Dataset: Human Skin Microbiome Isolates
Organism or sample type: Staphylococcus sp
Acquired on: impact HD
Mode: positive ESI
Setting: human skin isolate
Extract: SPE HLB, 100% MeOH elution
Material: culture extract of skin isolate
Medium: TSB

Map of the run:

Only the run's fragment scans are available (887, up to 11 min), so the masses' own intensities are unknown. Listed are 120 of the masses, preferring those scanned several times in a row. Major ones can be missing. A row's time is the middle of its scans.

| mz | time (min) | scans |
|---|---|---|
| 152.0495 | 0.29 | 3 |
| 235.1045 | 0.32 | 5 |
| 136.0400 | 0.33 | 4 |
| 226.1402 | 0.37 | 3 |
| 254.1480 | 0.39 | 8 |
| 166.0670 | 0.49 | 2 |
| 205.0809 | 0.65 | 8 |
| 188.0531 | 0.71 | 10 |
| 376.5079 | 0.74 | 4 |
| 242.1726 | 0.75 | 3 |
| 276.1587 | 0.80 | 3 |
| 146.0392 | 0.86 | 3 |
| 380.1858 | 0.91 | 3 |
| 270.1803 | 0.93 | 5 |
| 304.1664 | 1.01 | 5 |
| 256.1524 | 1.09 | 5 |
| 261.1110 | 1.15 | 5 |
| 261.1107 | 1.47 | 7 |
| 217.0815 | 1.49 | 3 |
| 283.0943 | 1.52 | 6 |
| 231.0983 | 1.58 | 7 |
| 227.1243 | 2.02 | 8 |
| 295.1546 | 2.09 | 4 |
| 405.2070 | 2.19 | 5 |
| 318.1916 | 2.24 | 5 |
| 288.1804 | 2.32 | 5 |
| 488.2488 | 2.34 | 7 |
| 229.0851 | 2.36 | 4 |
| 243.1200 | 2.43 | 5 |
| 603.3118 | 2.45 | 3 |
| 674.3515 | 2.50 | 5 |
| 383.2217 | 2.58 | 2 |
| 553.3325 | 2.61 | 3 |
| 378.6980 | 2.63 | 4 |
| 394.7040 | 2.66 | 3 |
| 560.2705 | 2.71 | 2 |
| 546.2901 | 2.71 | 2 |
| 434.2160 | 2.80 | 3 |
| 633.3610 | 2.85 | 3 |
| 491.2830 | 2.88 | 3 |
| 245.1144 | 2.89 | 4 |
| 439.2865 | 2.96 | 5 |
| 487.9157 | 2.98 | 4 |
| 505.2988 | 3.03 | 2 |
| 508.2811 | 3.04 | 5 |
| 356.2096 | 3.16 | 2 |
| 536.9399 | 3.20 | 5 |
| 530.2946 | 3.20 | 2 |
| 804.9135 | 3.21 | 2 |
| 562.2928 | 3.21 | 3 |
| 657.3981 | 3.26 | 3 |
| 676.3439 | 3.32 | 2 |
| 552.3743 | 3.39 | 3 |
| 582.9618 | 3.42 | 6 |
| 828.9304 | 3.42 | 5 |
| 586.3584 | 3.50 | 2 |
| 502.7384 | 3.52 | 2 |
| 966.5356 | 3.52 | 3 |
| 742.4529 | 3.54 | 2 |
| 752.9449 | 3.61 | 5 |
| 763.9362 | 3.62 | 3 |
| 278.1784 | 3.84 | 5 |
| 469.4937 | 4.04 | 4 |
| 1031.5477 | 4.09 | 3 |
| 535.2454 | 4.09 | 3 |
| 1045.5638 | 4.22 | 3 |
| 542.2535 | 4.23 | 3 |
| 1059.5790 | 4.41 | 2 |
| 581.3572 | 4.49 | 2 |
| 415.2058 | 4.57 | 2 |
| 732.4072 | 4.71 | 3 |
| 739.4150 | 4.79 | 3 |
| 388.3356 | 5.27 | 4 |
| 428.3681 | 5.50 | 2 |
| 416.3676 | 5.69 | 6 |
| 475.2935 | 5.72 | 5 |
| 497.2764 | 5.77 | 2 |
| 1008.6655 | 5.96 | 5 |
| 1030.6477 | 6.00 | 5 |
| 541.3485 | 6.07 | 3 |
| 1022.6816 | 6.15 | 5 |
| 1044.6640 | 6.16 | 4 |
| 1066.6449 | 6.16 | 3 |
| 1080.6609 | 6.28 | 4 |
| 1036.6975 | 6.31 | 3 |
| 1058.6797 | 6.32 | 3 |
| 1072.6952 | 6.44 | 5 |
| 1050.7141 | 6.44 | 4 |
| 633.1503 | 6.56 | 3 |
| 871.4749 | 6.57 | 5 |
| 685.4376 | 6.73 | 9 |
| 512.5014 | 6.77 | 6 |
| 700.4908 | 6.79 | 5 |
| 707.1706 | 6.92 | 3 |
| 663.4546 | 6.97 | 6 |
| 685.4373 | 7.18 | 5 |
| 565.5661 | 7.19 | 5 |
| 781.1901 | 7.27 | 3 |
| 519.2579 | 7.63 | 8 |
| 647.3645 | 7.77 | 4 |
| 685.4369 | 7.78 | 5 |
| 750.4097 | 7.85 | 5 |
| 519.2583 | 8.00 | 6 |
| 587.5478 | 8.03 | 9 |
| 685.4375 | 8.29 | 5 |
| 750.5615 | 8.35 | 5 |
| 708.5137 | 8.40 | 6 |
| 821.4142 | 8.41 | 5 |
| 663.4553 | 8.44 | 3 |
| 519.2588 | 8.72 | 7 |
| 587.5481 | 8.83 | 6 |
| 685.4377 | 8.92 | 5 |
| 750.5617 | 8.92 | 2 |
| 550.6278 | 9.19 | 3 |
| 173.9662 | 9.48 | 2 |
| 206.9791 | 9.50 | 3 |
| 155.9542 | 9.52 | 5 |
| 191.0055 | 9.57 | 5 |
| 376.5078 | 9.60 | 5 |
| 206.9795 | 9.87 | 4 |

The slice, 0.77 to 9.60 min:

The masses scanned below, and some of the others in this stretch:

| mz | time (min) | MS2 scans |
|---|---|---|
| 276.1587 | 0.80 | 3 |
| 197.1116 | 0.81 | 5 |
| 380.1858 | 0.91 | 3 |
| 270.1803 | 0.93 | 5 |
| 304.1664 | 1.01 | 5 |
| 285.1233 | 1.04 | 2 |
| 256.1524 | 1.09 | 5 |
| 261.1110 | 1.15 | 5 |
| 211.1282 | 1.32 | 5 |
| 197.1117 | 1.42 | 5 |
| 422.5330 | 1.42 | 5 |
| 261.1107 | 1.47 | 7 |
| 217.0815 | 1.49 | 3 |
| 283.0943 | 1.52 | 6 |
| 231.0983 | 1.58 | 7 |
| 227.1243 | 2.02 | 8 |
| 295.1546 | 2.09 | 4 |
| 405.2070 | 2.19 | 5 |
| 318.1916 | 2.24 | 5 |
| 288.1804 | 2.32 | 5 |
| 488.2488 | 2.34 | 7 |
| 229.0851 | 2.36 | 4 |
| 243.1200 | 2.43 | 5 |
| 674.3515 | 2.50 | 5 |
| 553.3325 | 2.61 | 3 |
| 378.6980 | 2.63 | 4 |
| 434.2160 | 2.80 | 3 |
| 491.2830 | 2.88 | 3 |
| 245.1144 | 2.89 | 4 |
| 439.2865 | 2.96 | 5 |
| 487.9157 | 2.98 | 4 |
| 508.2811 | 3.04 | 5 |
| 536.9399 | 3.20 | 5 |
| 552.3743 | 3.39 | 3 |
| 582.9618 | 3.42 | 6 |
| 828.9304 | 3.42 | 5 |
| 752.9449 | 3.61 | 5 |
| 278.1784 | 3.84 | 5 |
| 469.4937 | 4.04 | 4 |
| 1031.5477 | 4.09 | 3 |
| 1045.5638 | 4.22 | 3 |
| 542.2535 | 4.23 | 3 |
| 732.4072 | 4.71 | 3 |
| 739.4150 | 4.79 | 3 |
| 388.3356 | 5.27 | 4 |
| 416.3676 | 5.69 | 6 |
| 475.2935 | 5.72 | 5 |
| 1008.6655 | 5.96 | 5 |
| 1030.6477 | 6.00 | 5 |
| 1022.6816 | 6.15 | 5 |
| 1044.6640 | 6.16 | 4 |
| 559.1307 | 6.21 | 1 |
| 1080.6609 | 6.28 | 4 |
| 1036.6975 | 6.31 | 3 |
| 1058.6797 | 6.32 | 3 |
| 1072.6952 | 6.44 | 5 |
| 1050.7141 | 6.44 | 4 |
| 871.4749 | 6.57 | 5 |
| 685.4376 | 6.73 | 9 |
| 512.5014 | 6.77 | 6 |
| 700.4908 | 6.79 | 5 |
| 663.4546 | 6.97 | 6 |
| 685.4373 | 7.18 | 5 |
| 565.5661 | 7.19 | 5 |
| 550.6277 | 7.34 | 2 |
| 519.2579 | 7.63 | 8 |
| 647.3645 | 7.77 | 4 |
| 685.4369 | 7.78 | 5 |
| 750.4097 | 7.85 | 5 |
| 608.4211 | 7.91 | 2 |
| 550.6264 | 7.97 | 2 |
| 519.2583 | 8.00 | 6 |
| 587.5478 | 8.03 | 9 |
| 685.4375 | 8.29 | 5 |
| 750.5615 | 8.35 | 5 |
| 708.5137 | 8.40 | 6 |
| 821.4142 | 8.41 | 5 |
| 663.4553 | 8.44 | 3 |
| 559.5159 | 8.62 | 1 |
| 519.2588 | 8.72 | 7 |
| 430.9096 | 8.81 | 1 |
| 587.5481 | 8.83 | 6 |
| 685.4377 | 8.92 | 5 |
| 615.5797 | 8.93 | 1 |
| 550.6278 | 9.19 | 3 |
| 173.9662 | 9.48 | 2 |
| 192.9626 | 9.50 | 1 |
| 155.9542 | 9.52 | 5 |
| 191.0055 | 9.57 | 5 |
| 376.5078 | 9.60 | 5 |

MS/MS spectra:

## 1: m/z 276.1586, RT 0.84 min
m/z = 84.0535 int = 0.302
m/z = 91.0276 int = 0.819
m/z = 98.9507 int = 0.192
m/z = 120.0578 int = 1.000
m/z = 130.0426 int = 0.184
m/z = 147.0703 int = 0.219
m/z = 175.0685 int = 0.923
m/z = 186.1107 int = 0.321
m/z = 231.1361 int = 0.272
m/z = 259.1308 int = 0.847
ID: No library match. No confident formula. Mass differences fit NH3 to 259.1308, CH3NO to 231.1361.

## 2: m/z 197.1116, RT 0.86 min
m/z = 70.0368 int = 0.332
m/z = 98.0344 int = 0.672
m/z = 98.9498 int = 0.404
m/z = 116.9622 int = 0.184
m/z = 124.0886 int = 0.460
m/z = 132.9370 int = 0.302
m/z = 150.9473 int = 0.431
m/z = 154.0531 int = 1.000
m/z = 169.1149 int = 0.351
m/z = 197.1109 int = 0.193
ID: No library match. No confident formula.

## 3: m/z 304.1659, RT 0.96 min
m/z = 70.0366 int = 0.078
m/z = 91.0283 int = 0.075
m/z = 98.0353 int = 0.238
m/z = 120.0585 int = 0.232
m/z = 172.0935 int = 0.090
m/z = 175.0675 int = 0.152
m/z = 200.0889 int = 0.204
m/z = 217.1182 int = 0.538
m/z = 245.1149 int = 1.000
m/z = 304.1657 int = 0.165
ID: Likely magnesium adduct ion: MgC14H29O3Cl+. (p = 0.91)

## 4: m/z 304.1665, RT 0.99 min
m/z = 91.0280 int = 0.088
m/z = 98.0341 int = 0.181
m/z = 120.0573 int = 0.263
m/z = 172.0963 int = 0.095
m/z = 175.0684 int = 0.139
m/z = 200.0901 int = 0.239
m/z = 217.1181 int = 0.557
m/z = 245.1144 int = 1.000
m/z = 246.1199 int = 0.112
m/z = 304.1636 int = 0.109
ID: Likely magnesium adduct ion: MgC14H29O3Cl+. (p = 0.91)

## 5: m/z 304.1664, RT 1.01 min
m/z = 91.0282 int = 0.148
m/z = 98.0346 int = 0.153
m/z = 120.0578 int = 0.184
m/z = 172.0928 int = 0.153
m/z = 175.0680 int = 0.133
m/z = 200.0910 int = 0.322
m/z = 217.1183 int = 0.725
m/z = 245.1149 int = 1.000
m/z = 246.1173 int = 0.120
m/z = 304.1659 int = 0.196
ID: Likely magnesium adduct ion: MgC14H29O3Cl+. (p = 0.91)

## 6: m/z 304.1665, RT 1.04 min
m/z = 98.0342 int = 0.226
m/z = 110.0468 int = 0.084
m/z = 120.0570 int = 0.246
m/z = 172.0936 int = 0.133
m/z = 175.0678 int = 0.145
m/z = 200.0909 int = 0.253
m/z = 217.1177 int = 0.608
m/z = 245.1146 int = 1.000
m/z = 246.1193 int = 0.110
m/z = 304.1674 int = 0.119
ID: Likely magnesium adduct ion: MgC14H29O3Cl+. (p = 0.91)

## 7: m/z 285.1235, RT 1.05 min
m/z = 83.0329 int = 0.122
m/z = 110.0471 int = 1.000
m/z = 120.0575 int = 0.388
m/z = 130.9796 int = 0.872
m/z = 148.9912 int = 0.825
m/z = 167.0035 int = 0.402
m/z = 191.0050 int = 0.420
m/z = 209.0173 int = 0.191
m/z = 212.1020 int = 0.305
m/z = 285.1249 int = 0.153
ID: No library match. No confident formula.

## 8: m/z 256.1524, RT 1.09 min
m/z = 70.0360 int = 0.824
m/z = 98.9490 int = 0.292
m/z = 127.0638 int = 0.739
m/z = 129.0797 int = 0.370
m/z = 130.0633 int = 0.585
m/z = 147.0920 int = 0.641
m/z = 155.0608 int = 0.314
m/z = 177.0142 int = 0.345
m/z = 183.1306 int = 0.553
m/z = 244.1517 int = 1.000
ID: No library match. No confident formula. Low-mass fragments fit 147.0920 C9H11N2+.

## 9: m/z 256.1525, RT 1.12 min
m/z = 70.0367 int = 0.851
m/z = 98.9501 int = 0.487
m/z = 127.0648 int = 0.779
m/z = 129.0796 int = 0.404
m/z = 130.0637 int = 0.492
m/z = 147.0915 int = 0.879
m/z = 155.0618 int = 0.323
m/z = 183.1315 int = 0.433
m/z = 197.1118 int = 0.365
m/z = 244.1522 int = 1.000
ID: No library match. No confident formula. Low-mass fragments fit 147.0915 C9H11N2+.

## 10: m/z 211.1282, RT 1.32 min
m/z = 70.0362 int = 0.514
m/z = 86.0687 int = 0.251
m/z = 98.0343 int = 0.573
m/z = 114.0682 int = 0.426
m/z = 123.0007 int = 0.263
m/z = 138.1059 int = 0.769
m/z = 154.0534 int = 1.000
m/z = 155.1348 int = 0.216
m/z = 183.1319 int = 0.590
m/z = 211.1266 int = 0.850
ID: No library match. No confident formula. Mass differences fit CO to 183.1319.

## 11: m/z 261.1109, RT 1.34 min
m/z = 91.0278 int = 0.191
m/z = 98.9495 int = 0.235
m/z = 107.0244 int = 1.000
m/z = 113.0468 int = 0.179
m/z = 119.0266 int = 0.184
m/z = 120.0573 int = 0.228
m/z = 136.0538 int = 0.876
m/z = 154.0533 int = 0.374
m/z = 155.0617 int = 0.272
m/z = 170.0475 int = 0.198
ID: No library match. No confident formula. Mass differences fit C3H9NO2 to 170.0475.

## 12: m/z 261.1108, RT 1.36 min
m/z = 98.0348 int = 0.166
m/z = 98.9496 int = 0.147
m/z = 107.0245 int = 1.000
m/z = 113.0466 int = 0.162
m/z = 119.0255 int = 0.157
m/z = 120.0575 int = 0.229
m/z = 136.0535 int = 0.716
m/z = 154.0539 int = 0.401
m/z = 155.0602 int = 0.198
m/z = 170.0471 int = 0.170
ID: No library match. No confident formula. Mass differences fit C3H9NO2 to 170.0471. Low-mass fragments fit 98.0348 C3H4N3O+.

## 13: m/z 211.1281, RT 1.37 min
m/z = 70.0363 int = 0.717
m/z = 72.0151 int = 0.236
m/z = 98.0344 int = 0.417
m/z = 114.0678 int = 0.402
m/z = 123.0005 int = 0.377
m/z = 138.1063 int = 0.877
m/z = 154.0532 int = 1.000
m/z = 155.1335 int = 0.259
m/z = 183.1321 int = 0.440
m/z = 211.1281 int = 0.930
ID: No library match. No confident formula. Mass differences fit CO to 183.1321. Low-mass fragments fit 98.0344 C3H4N3O+.

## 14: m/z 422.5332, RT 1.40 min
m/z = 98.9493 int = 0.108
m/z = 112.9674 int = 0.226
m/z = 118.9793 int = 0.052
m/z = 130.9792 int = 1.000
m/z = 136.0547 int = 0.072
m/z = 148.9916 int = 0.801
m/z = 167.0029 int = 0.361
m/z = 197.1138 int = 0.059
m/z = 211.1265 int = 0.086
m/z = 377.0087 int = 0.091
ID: Reads as inorganic or metal-containing ion. (p = 0.80)

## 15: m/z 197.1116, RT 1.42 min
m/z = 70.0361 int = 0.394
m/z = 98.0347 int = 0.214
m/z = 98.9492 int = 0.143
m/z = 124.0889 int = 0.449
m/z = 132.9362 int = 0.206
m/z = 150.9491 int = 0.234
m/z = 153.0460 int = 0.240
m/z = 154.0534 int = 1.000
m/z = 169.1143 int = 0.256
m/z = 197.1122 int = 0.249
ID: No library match. No confident formula.

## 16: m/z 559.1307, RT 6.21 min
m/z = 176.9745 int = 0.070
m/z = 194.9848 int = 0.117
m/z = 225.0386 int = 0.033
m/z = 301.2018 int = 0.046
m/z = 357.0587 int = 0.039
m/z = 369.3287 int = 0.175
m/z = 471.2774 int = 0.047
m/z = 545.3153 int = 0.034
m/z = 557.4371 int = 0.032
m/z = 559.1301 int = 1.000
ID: Tentative composition C26H25ClN6NaO3S+. This scan alone may not settle the call.

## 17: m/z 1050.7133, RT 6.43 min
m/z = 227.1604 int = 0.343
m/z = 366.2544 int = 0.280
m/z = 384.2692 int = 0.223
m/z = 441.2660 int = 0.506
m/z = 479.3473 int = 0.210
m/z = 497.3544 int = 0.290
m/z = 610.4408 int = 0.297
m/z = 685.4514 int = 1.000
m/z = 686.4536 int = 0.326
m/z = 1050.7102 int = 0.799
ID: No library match. No confident formula.

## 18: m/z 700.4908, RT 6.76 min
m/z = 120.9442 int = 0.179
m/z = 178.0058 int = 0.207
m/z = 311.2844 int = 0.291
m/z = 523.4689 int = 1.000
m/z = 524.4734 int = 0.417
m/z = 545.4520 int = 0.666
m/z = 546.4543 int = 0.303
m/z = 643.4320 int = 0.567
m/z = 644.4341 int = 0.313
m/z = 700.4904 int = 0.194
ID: Ion C36H72NNaO8P+, likely [M+Na]+ of C36H72NO8P; structure open. (p = 0.74). Likely class: Glycerophospholipids.
Annotated peaks: 700.4904 C36H72NNaO8P+ precursor | 643.4320 C33H65NaO8P+ loss of C3H7N | 523.4689 C31H64NaO4+

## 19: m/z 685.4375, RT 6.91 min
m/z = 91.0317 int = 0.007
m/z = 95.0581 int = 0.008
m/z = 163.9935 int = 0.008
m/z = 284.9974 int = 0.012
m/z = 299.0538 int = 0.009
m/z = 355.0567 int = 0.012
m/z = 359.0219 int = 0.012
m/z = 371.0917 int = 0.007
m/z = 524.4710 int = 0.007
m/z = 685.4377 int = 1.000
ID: Ion formula C42H63NaO4P+; adduct and structure open. This ion alone may not settle the call.

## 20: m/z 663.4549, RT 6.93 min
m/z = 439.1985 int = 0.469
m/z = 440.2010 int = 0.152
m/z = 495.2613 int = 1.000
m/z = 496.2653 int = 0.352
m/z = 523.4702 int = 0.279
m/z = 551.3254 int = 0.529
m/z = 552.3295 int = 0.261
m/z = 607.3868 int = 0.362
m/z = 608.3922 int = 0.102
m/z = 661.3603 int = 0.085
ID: Ion formula C42H64O4P+; adduct and structure open. This scan alone may not settle the call.

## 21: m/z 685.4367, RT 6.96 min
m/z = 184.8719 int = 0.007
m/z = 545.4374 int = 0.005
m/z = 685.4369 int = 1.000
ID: Ion formula C42H63NaO4P+; adduct and structure open. This ion alone may not settle the call.

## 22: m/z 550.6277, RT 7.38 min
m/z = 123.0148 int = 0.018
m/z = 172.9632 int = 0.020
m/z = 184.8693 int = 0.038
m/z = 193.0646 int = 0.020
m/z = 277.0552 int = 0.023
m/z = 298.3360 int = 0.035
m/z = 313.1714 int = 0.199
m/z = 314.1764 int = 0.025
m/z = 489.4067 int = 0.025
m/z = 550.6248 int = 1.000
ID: Reads as inorganic or metal-containing ion. This scan alone may not settle the call. (p = 0.75)

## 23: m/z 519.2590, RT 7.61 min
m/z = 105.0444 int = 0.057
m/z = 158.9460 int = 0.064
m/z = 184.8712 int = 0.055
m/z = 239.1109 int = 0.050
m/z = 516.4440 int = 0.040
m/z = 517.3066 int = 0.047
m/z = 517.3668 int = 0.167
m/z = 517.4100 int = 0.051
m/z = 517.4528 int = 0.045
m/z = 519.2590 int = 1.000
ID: Tentative composition C27H34F3N4O3+. This scan alone may not settle the call.

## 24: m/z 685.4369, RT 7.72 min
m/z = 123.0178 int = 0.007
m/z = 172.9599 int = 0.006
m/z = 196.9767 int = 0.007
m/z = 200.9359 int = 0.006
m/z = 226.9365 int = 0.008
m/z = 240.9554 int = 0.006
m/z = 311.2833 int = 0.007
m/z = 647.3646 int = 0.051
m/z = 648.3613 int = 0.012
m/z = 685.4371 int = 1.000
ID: Tentative composition C42H63NaO4P+. This ion alone may not settle the call.

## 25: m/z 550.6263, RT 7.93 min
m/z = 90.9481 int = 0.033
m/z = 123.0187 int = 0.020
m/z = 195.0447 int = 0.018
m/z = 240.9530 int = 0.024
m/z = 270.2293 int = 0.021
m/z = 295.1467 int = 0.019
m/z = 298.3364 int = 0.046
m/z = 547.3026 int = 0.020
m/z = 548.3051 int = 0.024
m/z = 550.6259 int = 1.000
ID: Reads as inorganic or metal-containing ion. This scan alone may not settle the call. (p = 0.78)

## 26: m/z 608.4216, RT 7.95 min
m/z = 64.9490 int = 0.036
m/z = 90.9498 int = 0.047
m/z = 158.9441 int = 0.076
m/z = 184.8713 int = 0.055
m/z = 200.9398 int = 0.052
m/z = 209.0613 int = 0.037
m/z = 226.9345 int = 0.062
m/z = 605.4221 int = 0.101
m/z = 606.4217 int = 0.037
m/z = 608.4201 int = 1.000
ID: Tentative composition C31H64NO6P2+. This scan alone may not settle the call.

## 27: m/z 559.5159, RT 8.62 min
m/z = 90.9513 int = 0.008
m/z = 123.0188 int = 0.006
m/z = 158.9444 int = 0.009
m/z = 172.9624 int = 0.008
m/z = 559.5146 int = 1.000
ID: Reads as inorganic or metal-containing ion. (p = 0.65)

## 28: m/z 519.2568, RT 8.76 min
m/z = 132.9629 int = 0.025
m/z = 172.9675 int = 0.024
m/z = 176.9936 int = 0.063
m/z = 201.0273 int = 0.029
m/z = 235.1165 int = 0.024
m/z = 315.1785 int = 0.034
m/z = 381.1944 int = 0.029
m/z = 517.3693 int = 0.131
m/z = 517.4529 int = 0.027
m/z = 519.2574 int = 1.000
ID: Ion formula C27H34F3N4O3+; adduct and structure open. This scan alone may not settle the call.

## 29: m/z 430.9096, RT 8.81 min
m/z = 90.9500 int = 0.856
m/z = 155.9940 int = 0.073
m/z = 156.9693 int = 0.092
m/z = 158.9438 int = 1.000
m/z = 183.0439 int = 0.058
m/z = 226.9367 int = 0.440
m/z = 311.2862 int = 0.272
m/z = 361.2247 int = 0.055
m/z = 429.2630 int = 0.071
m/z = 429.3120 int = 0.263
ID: Reads as inorganic or metal-containing ion. (p = 0.80)

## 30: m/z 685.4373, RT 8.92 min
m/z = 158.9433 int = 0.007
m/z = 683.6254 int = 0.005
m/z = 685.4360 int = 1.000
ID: Tentative composition C42H63NaO4P+. This ion alone may not settle the call.

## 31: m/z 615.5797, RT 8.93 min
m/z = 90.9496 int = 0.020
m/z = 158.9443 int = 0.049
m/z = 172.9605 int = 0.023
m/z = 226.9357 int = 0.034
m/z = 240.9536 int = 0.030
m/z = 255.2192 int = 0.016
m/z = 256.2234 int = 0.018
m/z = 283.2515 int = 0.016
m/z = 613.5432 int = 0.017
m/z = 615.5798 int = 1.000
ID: Tentative composition C38H76N2NaO2+. This scan alone may not settle the call.

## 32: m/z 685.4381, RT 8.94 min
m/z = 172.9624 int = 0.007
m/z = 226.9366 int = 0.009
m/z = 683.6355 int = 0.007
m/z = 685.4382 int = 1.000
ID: Tentative composition C42H63NaO4P+. This ion alone may not settle the call.

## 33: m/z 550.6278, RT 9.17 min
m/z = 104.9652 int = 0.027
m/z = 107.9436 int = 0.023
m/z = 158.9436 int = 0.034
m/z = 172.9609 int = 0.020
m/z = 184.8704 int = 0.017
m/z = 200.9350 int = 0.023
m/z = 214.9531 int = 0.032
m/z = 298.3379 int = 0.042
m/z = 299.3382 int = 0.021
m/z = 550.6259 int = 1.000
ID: Reads as inorganic or metal-containing ion. (p = 0.80)

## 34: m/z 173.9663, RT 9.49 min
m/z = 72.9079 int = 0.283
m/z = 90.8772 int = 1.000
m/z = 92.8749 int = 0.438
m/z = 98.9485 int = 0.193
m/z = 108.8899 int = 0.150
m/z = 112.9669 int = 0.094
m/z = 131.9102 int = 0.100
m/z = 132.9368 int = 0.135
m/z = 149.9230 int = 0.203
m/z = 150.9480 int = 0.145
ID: Reads as inorganic or metal-containing ion. (p = 0.80)

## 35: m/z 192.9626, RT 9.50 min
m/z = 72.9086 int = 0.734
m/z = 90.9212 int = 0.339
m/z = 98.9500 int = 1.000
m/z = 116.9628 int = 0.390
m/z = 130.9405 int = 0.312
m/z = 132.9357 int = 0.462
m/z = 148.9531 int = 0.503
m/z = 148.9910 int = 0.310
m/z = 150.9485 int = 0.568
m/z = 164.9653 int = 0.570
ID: Reads as inorganic or metal-containing ion. (p = 0.80)

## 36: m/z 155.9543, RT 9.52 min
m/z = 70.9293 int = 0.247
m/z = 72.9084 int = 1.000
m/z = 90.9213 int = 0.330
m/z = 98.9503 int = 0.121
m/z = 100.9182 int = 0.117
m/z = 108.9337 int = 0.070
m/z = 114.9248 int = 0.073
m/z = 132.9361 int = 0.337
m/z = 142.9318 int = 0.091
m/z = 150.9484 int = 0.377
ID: Reads as inorganic or metal-containing ion. (p = 0.80)

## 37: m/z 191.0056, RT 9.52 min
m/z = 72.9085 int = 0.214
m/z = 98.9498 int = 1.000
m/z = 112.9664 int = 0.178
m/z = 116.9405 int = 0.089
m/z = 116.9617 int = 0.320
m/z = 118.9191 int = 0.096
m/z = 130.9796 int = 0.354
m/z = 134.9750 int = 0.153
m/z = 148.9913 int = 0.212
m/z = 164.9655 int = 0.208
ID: Reads as inorganic or metal-containing ion. (p = 0.80)

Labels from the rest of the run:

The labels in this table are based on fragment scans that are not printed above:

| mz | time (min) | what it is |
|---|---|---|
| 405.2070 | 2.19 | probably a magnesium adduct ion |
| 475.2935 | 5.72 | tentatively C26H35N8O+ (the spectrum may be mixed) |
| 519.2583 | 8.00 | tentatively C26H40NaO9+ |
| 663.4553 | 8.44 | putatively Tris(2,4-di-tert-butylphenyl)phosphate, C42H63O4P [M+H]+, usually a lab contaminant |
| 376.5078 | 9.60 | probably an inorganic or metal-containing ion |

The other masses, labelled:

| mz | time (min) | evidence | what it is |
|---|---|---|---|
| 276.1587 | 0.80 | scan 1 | unknown |
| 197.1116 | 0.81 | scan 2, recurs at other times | unknown (perhaps background, or a peak's tail) |
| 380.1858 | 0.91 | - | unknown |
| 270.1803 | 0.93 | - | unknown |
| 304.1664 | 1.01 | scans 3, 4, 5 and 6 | probably a magnesium adduct ion |
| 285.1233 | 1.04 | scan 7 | unknown |
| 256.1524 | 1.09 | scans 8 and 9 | unknown |
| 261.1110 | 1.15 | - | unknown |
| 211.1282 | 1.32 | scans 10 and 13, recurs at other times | unknown (perhaps background, or a peak's tail) |
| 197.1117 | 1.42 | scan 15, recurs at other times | unknown (perhaps background, or a peak's tail) |
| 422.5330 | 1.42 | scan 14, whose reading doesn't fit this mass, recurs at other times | unknown (perhaps background, or a peak's tail) |
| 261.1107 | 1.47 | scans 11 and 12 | unknown |
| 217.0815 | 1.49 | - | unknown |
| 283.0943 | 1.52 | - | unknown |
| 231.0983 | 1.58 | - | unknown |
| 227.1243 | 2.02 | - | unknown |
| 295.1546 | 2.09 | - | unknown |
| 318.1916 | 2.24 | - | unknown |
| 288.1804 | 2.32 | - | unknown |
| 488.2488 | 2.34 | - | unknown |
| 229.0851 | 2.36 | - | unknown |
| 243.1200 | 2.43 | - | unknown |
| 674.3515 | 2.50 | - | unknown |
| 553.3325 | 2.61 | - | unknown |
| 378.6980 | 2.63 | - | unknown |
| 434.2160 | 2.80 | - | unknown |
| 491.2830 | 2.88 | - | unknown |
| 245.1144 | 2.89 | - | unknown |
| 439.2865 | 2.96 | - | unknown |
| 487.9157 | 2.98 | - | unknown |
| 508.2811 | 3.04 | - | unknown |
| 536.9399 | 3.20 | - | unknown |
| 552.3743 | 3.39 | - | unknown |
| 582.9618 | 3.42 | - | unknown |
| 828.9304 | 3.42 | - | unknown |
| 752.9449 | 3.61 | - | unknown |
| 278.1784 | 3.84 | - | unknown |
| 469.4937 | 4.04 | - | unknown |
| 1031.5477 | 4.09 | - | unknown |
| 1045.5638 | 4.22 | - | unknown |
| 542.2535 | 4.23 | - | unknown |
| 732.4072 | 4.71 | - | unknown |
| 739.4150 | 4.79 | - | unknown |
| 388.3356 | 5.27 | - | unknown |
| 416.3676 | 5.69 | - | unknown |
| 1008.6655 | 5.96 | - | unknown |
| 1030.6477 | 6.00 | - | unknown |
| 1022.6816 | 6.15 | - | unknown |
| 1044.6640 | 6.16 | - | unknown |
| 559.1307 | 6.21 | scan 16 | tentatively C26H25ClN6NaO3S+ |
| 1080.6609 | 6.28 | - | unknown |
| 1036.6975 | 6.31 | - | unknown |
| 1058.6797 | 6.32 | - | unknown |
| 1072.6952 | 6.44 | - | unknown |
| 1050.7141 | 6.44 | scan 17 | unknown |
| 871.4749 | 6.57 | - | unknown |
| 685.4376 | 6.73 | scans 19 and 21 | probably C42H63NaO4P+ |
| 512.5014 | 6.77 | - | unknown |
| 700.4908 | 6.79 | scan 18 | probably C36H72NO8P [M+Na]+ |
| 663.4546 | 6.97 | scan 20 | probably C42H64O4P+ |
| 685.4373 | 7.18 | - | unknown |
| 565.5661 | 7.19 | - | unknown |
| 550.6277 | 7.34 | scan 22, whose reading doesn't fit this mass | unknown |
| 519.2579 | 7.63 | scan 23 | tentatively C27H34F3N4O3+ |
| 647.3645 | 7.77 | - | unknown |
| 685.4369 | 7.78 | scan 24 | tentatively C42H63NaO4P+ |
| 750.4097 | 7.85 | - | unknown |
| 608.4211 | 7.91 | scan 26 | tentatively C31H64NO6P2+ |
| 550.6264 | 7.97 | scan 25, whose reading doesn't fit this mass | unknown |
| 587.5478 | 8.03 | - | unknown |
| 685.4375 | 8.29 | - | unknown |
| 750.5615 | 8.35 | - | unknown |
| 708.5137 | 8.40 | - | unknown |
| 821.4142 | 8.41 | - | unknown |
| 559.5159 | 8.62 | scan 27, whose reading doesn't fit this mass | unknown |
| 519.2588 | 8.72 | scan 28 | probably C27H34F3N4O3+ |
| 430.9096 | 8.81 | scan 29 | probably an inorganic or metal-containing ion |
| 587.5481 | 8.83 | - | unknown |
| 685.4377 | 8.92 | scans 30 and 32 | tentatively C42H63NaO4P+ |
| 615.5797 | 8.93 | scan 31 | tentatively C38H76N2NaO2+ |
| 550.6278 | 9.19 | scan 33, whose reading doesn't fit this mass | unknown |
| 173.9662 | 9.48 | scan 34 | probably an inorganic or metal-containing ion |
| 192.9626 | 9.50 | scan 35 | probably an inorganic or metal-containing ion |
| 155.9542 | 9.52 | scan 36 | probably an inorganic or metal-containing ion |
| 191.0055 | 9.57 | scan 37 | probably an inorganic or metal-containing ion |